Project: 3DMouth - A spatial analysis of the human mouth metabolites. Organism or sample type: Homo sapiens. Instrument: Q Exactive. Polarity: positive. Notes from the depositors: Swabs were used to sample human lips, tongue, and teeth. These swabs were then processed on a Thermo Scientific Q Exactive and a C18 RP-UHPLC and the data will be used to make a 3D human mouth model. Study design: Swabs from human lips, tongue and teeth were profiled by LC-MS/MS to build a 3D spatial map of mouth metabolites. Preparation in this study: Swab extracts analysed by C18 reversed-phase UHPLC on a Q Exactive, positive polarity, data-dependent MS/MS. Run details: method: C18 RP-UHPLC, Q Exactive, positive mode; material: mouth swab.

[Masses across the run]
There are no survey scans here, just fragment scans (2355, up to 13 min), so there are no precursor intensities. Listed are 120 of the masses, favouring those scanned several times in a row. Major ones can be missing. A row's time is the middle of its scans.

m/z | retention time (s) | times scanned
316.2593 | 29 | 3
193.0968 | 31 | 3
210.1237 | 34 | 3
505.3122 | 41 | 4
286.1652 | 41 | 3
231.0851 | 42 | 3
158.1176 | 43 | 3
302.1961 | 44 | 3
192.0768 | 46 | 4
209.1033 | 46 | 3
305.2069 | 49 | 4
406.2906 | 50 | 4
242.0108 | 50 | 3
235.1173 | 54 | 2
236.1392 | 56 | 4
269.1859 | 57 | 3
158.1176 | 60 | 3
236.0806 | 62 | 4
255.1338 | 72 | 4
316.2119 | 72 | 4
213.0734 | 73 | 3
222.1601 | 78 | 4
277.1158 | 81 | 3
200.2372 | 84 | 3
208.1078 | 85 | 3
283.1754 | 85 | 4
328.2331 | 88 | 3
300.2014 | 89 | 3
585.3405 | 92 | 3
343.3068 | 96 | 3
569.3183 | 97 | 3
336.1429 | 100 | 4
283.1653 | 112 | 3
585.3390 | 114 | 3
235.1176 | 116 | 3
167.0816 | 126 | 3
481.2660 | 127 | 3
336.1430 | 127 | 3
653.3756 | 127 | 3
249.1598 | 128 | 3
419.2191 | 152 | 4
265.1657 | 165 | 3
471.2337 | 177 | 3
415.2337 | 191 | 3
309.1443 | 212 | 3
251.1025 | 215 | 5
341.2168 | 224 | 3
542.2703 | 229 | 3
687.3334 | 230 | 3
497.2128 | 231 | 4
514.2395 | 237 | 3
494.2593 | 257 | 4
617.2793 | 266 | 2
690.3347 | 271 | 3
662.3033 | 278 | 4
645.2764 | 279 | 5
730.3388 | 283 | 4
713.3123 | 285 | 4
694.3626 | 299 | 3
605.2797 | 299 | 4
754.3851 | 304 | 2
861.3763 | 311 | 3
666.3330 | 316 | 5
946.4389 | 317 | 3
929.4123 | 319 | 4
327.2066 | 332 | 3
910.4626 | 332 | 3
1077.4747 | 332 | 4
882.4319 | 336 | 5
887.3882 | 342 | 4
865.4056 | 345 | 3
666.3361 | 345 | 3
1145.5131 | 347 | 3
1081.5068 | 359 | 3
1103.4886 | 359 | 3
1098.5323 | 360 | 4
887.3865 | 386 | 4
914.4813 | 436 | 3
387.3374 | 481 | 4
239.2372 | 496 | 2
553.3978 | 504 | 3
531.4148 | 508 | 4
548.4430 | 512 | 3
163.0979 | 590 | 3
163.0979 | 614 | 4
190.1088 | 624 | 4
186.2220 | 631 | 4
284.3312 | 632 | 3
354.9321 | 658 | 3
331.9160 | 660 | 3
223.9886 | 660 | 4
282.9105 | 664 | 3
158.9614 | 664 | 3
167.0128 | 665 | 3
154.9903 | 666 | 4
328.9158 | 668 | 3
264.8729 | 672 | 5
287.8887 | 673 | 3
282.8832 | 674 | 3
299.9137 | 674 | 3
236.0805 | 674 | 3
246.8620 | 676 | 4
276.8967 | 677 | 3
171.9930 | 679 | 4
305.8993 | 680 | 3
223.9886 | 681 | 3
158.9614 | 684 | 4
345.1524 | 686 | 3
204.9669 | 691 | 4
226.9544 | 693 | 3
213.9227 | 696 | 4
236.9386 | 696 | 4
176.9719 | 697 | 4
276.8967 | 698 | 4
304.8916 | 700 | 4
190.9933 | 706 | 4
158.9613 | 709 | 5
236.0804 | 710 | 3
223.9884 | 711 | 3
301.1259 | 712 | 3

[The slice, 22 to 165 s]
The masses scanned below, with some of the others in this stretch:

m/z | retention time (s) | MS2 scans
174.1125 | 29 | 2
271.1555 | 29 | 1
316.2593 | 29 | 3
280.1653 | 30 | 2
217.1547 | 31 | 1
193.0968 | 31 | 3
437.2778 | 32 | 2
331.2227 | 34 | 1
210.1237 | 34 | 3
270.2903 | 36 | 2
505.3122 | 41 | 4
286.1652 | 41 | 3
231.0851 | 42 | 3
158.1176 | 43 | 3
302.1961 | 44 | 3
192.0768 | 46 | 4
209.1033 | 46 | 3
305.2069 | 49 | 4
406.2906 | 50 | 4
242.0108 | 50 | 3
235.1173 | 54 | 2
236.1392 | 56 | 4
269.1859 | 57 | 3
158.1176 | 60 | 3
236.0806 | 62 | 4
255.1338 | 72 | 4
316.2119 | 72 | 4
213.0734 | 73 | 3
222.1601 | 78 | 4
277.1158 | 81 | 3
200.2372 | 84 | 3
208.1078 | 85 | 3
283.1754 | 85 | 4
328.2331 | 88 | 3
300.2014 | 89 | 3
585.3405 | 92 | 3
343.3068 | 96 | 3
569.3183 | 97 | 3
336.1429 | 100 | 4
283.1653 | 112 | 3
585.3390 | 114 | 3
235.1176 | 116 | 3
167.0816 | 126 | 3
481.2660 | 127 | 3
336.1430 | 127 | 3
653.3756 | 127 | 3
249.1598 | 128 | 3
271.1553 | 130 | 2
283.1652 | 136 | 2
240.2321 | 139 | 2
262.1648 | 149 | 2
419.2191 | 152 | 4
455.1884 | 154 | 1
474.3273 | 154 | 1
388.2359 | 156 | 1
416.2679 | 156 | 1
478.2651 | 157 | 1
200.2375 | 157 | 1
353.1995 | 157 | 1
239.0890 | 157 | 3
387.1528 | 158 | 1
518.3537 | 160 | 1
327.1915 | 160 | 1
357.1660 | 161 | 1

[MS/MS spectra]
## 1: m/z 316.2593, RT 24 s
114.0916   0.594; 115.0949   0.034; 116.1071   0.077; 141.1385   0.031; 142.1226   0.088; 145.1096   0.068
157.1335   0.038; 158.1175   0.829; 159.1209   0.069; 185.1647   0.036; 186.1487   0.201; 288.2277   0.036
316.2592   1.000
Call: Ranked ion formulas (unconfirmed): C16H34N3O3+, score 0.48. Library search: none.

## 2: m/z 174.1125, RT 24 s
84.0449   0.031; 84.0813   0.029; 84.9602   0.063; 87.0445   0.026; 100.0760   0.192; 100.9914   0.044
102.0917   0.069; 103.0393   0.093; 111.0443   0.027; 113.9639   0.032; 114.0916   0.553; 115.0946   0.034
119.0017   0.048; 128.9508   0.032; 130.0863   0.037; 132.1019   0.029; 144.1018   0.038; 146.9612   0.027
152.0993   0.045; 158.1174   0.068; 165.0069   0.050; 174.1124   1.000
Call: Ion C8H16NO3+, likely [M+H]+ of C8H15NO3; structure open.
Peak assignments: 84.0449 = C4H6NO+ (loss of C4H10O2); 84.0813 = C5H10N+ (loss of C3H6O3); 87.0445 = C4H7O2+ (loss of C4H9NO); 100.0760 = C5H10NO+ (loss of C3H6O2); 102.0917 = C5H12NO+ (loss of C3H4O2); 103.0393 = C4H7O3+ (loss of C4H9N); 111.0443 = C6H7O2+; 114.0916 = C6H12NO+ (loss of C2H4O2); 130.0863 = C6H12NO2+ (loss of C2H4O); 132.1019 = C6H14NO2+ (loss of C2H2O); 144.1018 = C7H14NO2+ (loss of CH2O); 174.1124 = C8H16NO3+ (precursor)

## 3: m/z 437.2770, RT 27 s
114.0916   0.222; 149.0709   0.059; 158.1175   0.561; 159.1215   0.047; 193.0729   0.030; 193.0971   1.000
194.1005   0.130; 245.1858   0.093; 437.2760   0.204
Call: Ion formula probably C22H37N4O5+.
Peak assignments: 114.0916 = C6H12NO+; 149.0709 = C8H9N2O+; 158.1175 = C8H16NO2+; 193.0971 = C10H13N2O2+; 245.1858 = C12H25N2O3+ (loss of C10H12N2O2); 437.2760 = C22H37N4O5+ (precursor)

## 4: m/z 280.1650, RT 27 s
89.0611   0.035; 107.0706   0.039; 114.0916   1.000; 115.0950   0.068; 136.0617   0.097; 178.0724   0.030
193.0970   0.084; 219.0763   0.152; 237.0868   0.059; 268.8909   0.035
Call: Ion C14H22N3O3+, likely [M+H]+ of C14H21N3O3; structure open.
Peak assignments: 114.0916 = C6H12NO+ (loss of C8H10N2O2); 193.0970 = C10H13N2O2+ (loss of C4H9NO)

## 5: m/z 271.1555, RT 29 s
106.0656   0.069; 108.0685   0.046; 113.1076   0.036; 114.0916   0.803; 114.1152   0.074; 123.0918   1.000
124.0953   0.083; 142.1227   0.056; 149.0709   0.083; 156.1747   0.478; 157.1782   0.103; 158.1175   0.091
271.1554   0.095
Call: Ion formula probably C15H19N4O+.
Possible structures for C15H18N4O [M+H]+ (probability): 1,3-bis(5-amino-2-methylphenyl)urea, Cc1ccc(N)cc1NC(=O)Nc1cc(N)ccc1C (45%); 1,3-bis(3-amino-4-methylphenyl)urea, Cc1ccc(NC(=O)Nc2ccc(C)c(N)c2)cc1N (5%); 1,3-bis(3-amino-2-methylphenyl)urea, Cc1c(N)cccc1NC(=O)Nc1cccc(N)c1C (3%); other (47%)
Peak assignments: 106.0656 = C7H8N+ (loss of C8H11N3O); 114.0916 = C6H12NO+ (loss of C9H7N3); 123.0918 = C7H11N2+ (loss of C8H8N2O); 149.0709 = C8H9N2O+ (loss of C7H10N2); 271.1554 = C15H19N4O+ (precursor)

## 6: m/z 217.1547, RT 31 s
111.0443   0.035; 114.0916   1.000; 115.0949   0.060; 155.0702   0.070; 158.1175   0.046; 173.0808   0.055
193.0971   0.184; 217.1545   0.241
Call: Ion C10H21N2O3+, likely [M+H]+ of C10H20N2O3; structure open.
Peak assignments: 114.0916 = C6H12NO+ (loss of C4H9NO2); 158.1175 = C8H16NO2+ (loss of C2H5NO); 217.1545 = C10H21N2O3+ (precursor)

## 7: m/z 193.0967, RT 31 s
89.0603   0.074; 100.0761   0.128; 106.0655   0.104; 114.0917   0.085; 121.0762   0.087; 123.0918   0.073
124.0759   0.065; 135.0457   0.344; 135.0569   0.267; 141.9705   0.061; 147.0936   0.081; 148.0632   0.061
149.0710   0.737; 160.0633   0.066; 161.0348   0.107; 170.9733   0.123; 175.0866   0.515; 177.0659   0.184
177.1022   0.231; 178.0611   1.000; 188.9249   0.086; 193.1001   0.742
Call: Ion C10H13N2O2+, likely [M+H]+ of C10H12N2O2; structure open.
Peak assignments: 100.0761 = C5H10NO+ (loss of C5H3NO); 106.0655 = C7H8N+ (loss of C3H5NO2); 121.0762 = C7H9N2+ (loss of C3H4O2); 123.0918 = C7H11N2+ (loss of C3H2O2); 124.0759 = C7H10NO+ (loss of C3H3NO); 135.0457 = C8H7O2+ (loss of C2H6N2); 135.0569 = C7H7N2O+ (loss of C3H6O); 147.0936 = C9H11N2+ (loss of CH2O2); 149.0710 = C8H9N2O+ (loss of C2H4O); 175.0866 = C10H11N2O+ (loss of H2O); 177.0659 = C9H9N2O2+ (loss of CH4); 193.1001 = C10H13N2O2+ (precursor)

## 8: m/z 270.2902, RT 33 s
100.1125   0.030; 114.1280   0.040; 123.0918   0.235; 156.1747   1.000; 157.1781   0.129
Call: Ion formula probably C16H36N3+.
Peak assignments: 156.1747 = C10H22N+ (loss of C6H14N2)

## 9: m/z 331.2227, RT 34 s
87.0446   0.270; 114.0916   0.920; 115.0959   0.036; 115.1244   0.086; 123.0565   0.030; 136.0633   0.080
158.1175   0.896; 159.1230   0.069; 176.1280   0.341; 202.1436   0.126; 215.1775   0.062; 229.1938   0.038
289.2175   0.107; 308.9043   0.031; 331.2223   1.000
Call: Fragments with one fitting formula: 115.1244 C6H15N2+, 87.0446 C4H7O2+. Ranked ion formulas (unconfirmed): C16H31N2O5+, score 0.38. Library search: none.

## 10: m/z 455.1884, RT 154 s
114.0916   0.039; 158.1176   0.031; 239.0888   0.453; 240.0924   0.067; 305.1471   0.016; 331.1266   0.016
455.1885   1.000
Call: Ion formula probably C20H32NaO10+.

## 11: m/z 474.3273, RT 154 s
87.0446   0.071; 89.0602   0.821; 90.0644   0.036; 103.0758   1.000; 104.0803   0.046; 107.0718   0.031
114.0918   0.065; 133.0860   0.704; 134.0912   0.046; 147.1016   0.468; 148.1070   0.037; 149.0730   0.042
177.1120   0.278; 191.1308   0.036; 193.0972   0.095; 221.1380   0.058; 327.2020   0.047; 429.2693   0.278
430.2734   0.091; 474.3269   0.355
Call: Ion C21H48NO10+, likely [M+NH4]+ of C21H44O10; structure open. This scan alone may not settle the call.
Peak assignments: 87.0446 = C4H7O2+; 89.0602 = C4H9O2+; 103.0758 = C5H11O2+; 133.0860 = C6H13O3+; 147.1016 = C7H15O3+; 177.1120 = C8H17O4+; 221.1380 = C10H21O5+; 327.2020 = C14H31O8+ (loss of C7H17NO2); 429.2693 = C19H41O10+ (loss of C2H7N); 474.3269 = C21H48NO10+ (precursor)

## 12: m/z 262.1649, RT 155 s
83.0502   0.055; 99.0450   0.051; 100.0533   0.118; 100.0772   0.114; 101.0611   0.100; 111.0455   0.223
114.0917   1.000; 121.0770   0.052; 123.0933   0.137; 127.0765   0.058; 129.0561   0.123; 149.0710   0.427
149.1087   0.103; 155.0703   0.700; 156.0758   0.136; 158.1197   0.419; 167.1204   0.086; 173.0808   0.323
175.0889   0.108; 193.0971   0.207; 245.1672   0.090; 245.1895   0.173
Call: Ion C12H24NO5+, likely [M+H]+ of C12H23NO5; structure open.
Peak assignments: 83.0502 = C5H7O+ (loss of C7H17NO4); 99.0450 = C5H7O2+ (loss of C7H17NO3); 100.0772 = C5H10NO+ (loss of C7H14O4); 101.0611 = C5H9O2+ (loss of C7H15NO3); 111.0455 = C6H7O2+; 114.0917 = C6H12NO+ (loss of C6H12O4); 127.0765 = C7H11O2+ (loss of C5H13NO3); 129.0561 = C6H9O3+ (loss of C6H15NO2); 158.1197 = C8H16NO2+ (loss of C4H8O3); 173.0808 = C8H13O4+ (loss of C4H11NO)

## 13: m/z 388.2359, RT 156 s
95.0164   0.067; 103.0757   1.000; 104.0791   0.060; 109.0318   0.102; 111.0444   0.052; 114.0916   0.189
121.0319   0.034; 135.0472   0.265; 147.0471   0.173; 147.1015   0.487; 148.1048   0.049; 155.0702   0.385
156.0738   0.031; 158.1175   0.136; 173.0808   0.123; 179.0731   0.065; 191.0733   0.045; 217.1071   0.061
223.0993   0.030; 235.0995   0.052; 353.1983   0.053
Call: No confident formula. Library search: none.

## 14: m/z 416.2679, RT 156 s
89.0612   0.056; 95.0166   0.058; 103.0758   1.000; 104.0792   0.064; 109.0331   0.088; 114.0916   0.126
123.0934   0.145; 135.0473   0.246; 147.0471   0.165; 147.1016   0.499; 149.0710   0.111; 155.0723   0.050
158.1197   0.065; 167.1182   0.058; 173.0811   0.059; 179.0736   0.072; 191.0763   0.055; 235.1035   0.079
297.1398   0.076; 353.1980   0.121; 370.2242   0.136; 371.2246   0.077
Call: Neutral losses: C2H6O to 370.2242. Fragments with one fitting formula: 158.1197 C8H16NO2+, 123.0934 C7H11N2+, 89.0612 C4H9O2+. No confident formula. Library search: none.

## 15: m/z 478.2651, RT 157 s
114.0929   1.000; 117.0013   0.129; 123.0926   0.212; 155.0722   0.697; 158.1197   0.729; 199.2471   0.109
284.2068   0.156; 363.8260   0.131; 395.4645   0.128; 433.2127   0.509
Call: Ion formula probably C20H41NNaO10+. Another ion of the same compound would help confirm this.
Peak assignments: 114.0929 = C6H12NO+; 158.1197 = C8H16NO2+

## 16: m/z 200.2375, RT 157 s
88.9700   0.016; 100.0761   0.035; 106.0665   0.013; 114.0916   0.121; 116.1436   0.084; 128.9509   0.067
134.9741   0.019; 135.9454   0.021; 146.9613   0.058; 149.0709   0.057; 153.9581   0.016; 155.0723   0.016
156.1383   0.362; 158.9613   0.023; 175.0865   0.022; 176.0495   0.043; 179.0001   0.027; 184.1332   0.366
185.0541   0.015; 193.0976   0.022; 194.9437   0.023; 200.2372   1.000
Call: Ion formula probably C13H30N+.

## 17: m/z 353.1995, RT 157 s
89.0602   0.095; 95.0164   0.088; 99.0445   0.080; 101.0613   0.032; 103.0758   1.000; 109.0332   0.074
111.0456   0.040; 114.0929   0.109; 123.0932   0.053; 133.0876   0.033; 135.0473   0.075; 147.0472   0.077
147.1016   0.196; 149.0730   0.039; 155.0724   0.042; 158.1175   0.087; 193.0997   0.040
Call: Fragments with one fitting formula: 123.0932 C7H11N2+, 89.0602 C4H9O2+. No confident formula. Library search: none.

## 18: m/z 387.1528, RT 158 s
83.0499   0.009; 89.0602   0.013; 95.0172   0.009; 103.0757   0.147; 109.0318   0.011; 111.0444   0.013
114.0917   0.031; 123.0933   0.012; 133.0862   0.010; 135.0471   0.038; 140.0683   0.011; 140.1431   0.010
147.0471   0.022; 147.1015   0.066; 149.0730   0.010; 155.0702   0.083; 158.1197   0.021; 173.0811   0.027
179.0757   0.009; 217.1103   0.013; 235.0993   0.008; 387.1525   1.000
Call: Ion formula probably C18H24N2NaO6+. Another ion of the same compound would help confirm this.
Peak assignments: 83.0499 = C5H7O+; 89.0602 = C4H9O2+; 103.0757 = C5H11O2+; 111.0444 = C6H7O2+; 114.0917 = C6H12NO+; 123.0933 = C7H11N2+; 133.0862 = C6H13O3+; 140.0683 = C5H11NNaO2+; 140.1431 = C9H18N+; 147.1015 = C7H15O3+; 149.0730 = C8H9N2O+; 158.1197 = C8H16NO2+; 235.0993 = C13H15O4+ (loss of C5H9N2NaO2); 387.1525 = C18H24N2NaO6+ (precursor)

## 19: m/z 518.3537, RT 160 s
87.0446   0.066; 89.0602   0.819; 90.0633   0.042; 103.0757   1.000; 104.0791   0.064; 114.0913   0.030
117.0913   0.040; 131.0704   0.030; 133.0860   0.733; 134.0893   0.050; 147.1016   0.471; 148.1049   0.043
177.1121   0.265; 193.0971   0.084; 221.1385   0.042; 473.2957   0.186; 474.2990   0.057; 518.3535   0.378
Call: Neutral losses: C2H7N to 473.2957. Fragments with one fitting formula: 89.0602 C4H9O2+, 87.0446 C4H7O2+. Commonly read as 89.0602 (polyethylene glycol unit), though other structures fit. Ranked ion formulas (unconfirmed): C30H48NO6+, score 0.09. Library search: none.

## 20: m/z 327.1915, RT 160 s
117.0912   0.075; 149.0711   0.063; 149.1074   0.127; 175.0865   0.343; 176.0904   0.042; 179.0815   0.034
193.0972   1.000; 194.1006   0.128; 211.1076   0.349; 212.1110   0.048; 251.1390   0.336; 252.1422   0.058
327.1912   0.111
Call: Ranked ion formulas (unconfirmed): C16H27N2O5+, score 0.38. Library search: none.

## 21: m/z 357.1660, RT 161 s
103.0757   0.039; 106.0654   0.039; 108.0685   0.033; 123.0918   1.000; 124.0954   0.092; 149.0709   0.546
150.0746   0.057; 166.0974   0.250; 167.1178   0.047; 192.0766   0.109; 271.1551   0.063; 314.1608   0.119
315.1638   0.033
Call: Ion formula probably C17H21N6O3+.
Peak assignments: 123.0918 = C7H11N2+; 149.0709 = C8H9N2O+; 166.0974 = C8H12N3O+ (loss of C9H9N3O2); 167.1178 = C9H15N2O+ (loss of C8H6N4O2); 192.0766 = C9H10N3O2+ (loss of C8H11N3O); 314.1608 = C16H20N5O2+ (loss of HNCO)

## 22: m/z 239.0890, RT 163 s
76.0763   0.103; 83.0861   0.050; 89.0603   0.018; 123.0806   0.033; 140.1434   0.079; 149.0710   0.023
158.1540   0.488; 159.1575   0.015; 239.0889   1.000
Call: Composition C10H16NaO5+; not identified further. Another ion of the same compound would help confirm this.

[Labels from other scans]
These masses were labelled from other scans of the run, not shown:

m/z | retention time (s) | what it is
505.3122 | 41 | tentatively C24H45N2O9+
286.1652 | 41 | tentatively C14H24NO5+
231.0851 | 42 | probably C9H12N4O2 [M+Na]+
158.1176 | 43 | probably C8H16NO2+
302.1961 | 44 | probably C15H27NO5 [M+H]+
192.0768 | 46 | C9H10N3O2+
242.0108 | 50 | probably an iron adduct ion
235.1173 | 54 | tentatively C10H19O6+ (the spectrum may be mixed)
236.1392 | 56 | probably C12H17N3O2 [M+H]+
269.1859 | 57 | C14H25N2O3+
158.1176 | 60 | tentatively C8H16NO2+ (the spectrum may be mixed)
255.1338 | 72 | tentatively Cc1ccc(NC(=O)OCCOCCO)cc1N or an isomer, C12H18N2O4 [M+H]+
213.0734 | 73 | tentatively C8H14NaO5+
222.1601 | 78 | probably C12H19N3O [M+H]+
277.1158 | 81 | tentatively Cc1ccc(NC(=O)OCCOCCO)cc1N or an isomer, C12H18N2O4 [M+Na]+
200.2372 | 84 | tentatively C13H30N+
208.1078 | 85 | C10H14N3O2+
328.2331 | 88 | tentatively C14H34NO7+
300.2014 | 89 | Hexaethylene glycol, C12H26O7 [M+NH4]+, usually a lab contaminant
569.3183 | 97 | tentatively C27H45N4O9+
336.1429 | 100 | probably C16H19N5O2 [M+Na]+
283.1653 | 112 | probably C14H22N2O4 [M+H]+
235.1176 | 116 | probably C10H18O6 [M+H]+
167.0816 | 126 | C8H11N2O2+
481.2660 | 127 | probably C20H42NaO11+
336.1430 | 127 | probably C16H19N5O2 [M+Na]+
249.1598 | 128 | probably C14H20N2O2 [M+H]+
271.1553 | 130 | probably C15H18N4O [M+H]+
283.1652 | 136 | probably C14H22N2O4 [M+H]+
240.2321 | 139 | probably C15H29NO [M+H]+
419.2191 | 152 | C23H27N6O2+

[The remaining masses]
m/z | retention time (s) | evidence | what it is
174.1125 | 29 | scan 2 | probably C8H15NO3 [M+H]+
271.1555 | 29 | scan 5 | tentatively C15H19N4O+
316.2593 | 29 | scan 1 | no label
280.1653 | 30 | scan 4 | probably C14H21N3O3 [M+H]+
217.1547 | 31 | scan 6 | probably C10H20N2O3 [M+H]+
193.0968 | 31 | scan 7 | probably C10H12N2O2 [M+H]+
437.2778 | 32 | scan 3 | tentatively C22H37N4O5+
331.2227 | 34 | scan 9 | no label
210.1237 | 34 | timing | probably [M+NH4]+ of the molecule that gives 193.0968 (C10H12N2O2)
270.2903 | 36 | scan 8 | tentatively C16H36N3+
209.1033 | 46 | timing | probably [M+H]+ of the molecule that gives 231.0851 (C9H12N4O2)
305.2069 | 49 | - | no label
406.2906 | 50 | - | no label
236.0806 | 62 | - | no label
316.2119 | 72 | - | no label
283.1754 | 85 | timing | probably [M+H]+ of the molecule that gives 300.2014 (Hexaethylene glycol), usually a lab contaminant
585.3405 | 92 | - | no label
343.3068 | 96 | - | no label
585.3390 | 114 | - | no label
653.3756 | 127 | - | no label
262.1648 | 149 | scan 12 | probably C12H23NO5 [M+H]+
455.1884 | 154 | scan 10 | tentatively C20H32NaO10+
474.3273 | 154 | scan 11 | probably C21H44O10 [M+NH4]+, in a PEG-type series, so probably a contaminant
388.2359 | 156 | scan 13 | no label
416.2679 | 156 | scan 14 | no label
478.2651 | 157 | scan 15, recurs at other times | tentatively C20H41NNaO10+ (perhaps background, or a peak's tail)
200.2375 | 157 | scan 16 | tentatively C13H30N+
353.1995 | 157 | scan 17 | no label
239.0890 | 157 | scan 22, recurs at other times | probably C10H16NaO5+ (perhaps background, or a peak's tail)
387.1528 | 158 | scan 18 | tentatively C18H24N2NaO6+
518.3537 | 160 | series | probably a PEG-type polymer or detergent, one of a series with steps of C2H4O
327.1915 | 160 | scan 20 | no label
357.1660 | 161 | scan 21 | tentatively C17H21N6O3+

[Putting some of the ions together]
- At 31 s, 2 masses probably come from one molecule, C10H12N2O2: 193.0968 [M+H]+ and 210.1237 [M+NH4]+.
- At 42 s, 2 masses probably come from one molecule, C9H12N4O2: 231.0851 [M+Na]+ and 209.1033 [M+H]+.
- At 89 s, 2 masses probably come from one molecule, Hexaethylene glycol (C12H26O7), usually a lab contaminant: 300.2014 [M+NH4]+ and 283.1754 [M+H]+.